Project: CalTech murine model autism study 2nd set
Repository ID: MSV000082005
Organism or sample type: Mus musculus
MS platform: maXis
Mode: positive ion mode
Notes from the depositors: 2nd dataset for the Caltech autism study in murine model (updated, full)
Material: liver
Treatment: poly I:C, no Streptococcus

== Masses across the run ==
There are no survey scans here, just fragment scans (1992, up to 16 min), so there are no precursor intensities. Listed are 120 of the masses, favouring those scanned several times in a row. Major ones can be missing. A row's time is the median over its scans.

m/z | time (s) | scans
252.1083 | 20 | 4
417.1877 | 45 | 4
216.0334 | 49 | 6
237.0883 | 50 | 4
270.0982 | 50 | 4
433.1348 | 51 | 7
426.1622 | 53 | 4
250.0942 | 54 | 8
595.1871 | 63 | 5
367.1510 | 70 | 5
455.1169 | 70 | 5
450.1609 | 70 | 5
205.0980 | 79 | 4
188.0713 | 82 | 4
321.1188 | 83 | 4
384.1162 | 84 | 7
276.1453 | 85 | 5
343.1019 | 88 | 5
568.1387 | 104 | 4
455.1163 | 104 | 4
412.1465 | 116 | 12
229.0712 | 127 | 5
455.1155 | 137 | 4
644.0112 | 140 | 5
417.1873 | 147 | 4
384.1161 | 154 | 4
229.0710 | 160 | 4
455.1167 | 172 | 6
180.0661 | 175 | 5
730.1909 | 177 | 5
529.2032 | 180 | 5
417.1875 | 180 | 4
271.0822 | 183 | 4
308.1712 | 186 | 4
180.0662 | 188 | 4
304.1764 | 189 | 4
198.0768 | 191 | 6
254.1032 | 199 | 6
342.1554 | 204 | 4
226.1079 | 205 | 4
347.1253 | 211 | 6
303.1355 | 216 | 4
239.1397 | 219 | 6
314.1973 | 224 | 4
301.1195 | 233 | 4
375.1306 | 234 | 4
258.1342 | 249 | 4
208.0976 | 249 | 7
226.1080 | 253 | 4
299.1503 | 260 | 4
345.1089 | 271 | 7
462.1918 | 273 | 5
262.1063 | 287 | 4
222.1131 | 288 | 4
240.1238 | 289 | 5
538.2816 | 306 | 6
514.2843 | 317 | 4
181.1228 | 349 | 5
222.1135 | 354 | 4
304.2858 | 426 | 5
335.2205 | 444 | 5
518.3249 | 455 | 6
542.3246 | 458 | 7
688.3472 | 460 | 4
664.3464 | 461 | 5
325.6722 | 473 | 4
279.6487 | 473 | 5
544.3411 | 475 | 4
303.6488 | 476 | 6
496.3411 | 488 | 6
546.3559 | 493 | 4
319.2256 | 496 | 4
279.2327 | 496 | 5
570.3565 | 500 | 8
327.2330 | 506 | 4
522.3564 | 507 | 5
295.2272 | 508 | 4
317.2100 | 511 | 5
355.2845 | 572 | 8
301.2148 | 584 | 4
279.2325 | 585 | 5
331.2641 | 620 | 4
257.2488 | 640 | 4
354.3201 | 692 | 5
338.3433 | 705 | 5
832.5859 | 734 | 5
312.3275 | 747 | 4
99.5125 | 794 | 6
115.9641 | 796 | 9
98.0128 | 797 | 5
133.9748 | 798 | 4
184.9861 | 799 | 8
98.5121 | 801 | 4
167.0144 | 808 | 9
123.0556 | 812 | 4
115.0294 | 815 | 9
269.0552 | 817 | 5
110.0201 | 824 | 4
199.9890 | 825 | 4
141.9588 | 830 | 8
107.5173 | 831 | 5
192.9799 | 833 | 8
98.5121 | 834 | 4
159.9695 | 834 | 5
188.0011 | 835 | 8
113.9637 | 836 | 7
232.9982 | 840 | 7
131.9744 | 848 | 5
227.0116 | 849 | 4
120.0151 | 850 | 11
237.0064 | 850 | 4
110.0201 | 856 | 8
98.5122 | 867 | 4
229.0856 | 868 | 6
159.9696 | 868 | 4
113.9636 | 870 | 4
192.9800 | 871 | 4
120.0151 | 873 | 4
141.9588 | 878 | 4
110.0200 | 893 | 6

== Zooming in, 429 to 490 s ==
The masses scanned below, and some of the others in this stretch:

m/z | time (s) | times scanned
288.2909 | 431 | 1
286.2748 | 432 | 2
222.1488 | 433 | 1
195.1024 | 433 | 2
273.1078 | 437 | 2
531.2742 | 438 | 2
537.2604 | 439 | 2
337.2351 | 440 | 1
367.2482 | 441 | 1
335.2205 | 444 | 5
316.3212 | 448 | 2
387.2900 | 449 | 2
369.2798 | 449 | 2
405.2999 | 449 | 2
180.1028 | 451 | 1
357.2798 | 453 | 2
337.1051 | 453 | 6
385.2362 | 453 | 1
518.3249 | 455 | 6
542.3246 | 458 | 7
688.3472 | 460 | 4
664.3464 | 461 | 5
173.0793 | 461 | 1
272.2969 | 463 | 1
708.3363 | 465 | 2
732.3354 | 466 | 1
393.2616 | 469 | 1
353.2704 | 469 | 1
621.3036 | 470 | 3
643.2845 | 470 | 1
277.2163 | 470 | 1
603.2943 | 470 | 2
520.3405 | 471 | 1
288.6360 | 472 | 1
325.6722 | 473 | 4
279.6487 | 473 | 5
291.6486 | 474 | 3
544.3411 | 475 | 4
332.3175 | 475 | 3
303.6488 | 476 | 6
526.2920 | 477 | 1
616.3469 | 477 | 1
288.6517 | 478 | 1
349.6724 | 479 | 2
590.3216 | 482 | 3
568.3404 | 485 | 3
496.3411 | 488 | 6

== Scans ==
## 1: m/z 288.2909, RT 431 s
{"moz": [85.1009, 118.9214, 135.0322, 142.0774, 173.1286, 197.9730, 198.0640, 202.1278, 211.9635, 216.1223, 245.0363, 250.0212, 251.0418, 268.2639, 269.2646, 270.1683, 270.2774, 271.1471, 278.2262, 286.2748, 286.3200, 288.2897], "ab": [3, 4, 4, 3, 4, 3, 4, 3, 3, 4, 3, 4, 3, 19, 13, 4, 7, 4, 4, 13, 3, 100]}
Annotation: The ion is C17H38NO2+.

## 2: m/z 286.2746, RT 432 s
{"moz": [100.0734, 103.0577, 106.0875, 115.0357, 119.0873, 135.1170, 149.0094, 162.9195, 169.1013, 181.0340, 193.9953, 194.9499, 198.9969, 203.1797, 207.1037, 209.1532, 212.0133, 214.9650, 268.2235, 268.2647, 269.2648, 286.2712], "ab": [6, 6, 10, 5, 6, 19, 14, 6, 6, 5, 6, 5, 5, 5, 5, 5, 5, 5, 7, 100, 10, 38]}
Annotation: C17H36NO2+; most likely C17H35NO2 as [M+H]+. No structure assigned. Confidence 0.74.
Assigned peaks: 268.2647: C17H34NO+; 135.1170: C10H15+; 106.0875: C4H12NO2+

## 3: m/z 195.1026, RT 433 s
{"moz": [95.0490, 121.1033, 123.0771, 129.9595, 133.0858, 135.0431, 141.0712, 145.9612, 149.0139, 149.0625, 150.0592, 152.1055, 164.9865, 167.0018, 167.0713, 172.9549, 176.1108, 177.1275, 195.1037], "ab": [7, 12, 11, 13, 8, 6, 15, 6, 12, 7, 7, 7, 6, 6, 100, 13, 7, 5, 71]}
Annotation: Mass differences fit C2H4 to 167.0713, 3 H2O to 141.0712. Tentative formulas, best first: C11H15O3+ 0.29. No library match.

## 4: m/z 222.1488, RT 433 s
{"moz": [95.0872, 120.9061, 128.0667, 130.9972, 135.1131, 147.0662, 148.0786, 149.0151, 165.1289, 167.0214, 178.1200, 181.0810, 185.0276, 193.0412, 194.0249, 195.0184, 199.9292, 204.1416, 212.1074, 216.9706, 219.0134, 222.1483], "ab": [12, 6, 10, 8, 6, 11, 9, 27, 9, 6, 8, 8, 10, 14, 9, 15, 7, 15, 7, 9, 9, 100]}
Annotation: Ion formula probably C13H20NO2+.

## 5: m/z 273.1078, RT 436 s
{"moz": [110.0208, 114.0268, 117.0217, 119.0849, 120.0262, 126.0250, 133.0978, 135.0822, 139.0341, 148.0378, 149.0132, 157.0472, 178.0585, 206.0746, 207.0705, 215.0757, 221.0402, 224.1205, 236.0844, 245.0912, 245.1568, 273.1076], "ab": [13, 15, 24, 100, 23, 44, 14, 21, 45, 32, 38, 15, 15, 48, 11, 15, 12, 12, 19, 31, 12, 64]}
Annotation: By mass alone: 119.0849 C9H11+. Formula: undetermined. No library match.

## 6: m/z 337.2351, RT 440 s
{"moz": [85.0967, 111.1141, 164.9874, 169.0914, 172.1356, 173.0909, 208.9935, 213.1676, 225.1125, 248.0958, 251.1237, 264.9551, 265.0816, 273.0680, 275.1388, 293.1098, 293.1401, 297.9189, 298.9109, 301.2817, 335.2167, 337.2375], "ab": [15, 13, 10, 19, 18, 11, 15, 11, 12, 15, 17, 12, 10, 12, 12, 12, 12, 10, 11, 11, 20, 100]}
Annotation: Ion formula probably C18H34NaO4+. This ion alone may not settle the call.

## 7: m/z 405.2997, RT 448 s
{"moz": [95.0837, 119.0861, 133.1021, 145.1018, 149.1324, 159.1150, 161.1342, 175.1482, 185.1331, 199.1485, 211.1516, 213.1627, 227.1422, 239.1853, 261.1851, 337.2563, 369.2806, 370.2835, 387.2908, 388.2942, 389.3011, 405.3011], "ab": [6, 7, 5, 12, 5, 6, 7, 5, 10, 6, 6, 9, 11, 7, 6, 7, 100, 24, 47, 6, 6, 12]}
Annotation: The ion is C25H41O4+. Confidence 1.00. Likely class: Steroids and steroid derivatives.
Assigned peaks: 405.3011: C25H41O4+ (precursor); 387.2908: C25H39O3+; 369.2806: C25H37O2+; 261.1851: C17H25O2+; 199.1485: C15H19+; 185.1331: C14H17+; 175.1482: C13H19+; 149.1324: C11H17+; 145.1018: C11H13+; 133.1021: C10H13+; 119.0861: C9H11+

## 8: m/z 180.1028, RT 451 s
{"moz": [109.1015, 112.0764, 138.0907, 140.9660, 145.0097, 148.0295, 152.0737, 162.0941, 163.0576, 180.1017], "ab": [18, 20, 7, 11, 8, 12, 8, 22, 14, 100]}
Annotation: C10H14NO2+; most likely C10H13NO2 as [M+H]+. No structure assigned.

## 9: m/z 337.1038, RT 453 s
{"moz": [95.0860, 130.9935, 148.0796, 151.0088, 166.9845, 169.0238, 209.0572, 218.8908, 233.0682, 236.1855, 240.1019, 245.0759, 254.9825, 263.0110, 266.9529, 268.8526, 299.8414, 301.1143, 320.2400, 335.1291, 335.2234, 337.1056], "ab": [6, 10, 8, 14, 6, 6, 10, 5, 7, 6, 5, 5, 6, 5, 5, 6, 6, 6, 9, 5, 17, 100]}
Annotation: By mass alone: 169.0238 C6H5N2O4+, 95.0860 C7H11+. Formula: undetermined. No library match.

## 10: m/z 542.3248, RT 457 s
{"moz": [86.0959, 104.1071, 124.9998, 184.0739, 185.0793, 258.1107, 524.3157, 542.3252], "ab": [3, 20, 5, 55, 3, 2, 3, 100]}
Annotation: [M+H]+ of LPC 20:5, C28H48NO7P (rule-based lipid annotation).
Assigned peaks: 542.3252: C28H49NO7P+ (precursor); 524.3157: C28H47NO6P+; 258.1107: C8H21NO6P+; 184.0739: C5H15NO4P+; 124.9998: C2H6O4P+; 104.1071: C5H14NO+; 86.0959: C5H12N+

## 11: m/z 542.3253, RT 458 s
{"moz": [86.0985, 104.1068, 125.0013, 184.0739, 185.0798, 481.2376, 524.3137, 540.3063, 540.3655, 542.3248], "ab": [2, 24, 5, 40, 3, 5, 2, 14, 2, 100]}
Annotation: Lipid: LPC 20:5 (C28H48NO7P, [M+H]+).
Assigned peaks: 542.3248: C28H49NO7P+ (precursor); 524.3137: C28H47NO6P+; 184.0739: C5H15NO4P+; 104.1068: C5H14NO+

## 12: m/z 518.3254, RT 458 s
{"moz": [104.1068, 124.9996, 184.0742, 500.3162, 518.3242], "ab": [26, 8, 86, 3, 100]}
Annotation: lysophosphatidylcholine; LPC 18:3; C26H48NO7P; [M+H]+.
Assigned peaks: 518.3242: C26H49NO7P+ (precursor); 500.3162: C26H47NO6P+; 184.0742: C5H15NO4P+; 124.9996: C2H6O4P+; 104.1068: C5H14NO+

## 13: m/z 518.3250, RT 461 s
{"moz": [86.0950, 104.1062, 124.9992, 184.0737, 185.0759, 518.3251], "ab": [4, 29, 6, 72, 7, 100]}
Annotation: [M+H]+ of LPC 18:3, C26H48NO7P (rule-based lipid annotation).
Assigned peaks: 518.3251: C26H49NO7P+ (precursor); 184.0737: C5H15NO4P+; 124.9992: C2H6O4P+; 104.1062: C5H14NO+

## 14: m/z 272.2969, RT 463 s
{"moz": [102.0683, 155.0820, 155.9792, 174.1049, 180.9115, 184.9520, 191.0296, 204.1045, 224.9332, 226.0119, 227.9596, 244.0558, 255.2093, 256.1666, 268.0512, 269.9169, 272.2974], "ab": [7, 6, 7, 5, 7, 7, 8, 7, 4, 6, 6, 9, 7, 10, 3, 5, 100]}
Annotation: Ion formula probably C17H38NO+. May be an in-source fragment.

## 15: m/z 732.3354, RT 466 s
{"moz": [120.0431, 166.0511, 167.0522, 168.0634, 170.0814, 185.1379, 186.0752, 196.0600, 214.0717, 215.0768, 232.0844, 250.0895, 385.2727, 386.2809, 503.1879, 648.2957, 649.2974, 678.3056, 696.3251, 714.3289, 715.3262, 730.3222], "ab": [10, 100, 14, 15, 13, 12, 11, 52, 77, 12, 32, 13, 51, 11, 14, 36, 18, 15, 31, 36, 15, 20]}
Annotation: Ion formula probably C32H56NNaO14P+. This ion alone may not settle the call. Confidence 0.68.
Assigned peaks: 250.0895: C7H17NNaO7+; 214.0717: C9H12NO5+; 196.0600: C9H10NO4+; 186.0752: C6H13NNaO4+; 170.0814: C8H12NO3+; 168.0634: C6H11NNaO3+; 166.0511: C8H8NO3+; 120.0431: C5H7NNaO+

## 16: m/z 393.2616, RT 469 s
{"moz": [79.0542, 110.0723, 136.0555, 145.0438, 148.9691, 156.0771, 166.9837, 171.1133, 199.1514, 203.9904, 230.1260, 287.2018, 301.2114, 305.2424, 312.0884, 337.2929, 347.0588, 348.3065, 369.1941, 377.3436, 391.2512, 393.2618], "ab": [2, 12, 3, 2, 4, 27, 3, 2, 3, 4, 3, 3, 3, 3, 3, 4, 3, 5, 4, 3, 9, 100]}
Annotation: By mass alone: 79.0542 C6H7+. Formula: undetermined. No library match.

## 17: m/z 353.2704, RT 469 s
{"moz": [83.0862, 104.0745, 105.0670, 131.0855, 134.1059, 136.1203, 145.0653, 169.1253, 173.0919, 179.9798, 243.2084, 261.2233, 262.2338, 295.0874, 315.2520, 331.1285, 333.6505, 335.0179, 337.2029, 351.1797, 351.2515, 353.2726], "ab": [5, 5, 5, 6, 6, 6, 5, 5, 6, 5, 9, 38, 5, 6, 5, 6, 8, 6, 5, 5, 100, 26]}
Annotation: By mass alone: 131.0855 C10H11+. Formula: undetermined. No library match.

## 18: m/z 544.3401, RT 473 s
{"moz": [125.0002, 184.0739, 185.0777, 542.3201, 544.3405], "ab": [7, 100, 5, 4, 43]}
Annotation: C28H51NO7P+; most likely C28H50NO7P as [M+H]+. No structure assigned. Confidence 0.97. Likely class: Glycerophospholipids.
Assigned peaks: 544.3405: C28H51NO7P+ (precursor); 184.0739: C5H15NO4P+; 125.0002: C2H6O4P+

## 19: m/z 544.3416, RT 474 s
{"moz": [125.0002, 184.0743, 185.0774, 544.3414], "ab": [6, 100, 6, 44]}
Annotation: C28H51NO7P+; most likely C28H50NO7P as [M+H]+. No structure assigned. Confidence 0.97.
Assigned peaks: 544.3414: C28H51NO7P+ (precursor); 184.0743: C5H15NO4P+; 125.0002: C2H6O4P+

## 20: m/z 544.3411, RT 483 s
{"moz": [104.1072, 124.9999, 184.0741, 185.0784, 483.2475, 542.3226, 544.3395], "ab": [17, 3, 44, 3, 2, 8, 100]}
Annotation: Fragments are those of a lysophosphatidylcholine. Mass fits LPC 20:4, C28H50NO7P, as [M+H]+. The chain is known only by its carbons and double bonds.
Assigned peaks: 544.3395: C28H51NO7P+ (precursor); 184.0741: C5H15NO4P+; 124.9999: C2H6O4P+; 104.1072: C5H14NO+

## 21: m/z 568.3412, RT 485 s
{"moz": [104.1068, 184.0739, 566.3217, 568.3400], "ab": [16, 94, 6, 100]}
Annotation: LPC 22:6, C30H50NO7P, [M+H]+; lysophosphatidylcholine by its class-specific fragments.
Assigned peaks: 568.3400: C30H51NO7P+ (precursor); 184.0739: C5H15NO4P+; 104.1068: C5H14NO+

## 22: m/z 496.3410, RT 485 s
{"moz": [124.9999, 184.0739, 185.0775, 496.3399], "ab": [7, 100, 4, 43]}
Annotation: The ion is C24H51NO7P+. Confidence 0.99. Likely class: Glycerophospholipids.
Assigned peaks: 496.3399: C24H51NO7P+ (precursor); 184.0739: C5H15NO4P+; 124.9999: C2H6O4P+

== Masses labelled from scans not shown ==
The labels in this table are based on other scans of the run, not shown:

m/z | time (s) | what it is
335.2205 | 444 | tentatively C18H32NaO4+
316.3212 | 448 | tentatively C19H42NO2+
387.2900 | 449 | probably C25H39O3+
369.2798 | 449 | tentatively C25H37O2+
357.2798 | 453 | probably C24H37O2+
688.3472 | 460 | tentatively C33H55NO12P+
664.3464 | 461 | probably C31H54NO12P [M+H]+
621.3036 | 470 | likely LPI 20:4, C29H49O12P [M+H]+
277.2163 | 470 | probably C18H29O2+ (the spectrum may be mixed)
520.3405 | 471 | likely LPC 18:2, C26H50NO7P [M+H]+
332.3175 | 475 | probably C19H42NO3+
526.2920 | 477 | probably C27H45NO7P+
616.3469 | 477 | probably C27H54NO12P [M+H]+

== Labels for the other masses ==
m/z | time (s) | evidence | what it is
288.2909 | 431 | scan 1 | probably C17H38NO2+
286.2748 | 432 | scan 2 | probably C17H35NO2 [M+H]+
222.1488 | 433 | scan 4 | tentatively C13H20NO2+
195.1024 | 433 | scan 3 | no label
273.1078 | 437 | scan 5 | no label
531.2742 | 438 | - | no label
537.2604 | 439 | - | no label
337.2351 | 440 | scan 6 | tentatively C18H34NaO4+
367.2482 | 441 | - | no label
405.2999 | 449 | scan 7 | C25H41O4+
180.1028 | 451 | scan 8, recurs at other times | probably C10H13NO2 [M+H]+ (perhaps background, or a peak's tail)
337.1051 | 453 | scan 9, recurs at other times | no label (perhaps background, or a peak's tail)
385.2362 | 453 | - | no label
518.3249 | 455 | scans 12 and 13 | LPC 18:3, C26H48NO7P [M+H]+
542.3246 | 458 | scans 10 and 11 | LPC 20:5, C28H48NO7P [M+H]+
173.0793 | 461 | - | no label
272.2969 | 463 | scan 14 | tentatively C17H38NO+
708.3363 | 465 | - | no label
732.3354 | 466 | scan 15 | tentatively C32H56NNaO14P+
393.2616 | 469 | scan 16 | no label
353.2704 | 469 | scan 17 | no label
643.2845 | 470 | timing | probably [M+Na]+ of the molecule that gives 621.3036 (likely LPI 20:4)
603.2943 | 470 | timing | probably [M+H-H2O]+ of the molecule that gives 621.3036 (likely LPI 20:4)
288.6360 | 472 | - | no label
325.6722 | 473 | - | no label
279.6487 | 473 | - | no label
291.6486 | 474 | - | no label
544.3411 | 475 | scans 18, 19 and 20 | LPC 20:4, C28H50NO7P [M+H]+
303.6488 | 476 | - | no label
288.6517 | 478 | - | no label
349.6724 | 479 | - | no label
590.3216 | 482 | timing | probably [M+Na]+ of the molecule that gives 568.3404 (LPC 22:6)
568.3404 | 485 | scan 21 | LPC 22:6, C30H50NO7P [M+H]+
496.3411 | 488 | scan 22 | C24H51NO7P+

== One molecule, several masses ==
- At 470 s, 3 masses probably come from one molecule, likely LPI 20:4 (C29H49O12P): 621.3036 [M+H]+, 643.2845 [M+Na]+ and 603.2943 [M+H-H2O]+.
- At 485 s, 2 masses probably come from one molecule, LPC 22:6 (C30H50NO7P): 568.3404 [M+H]+ and 590.3216 [M+Na]+.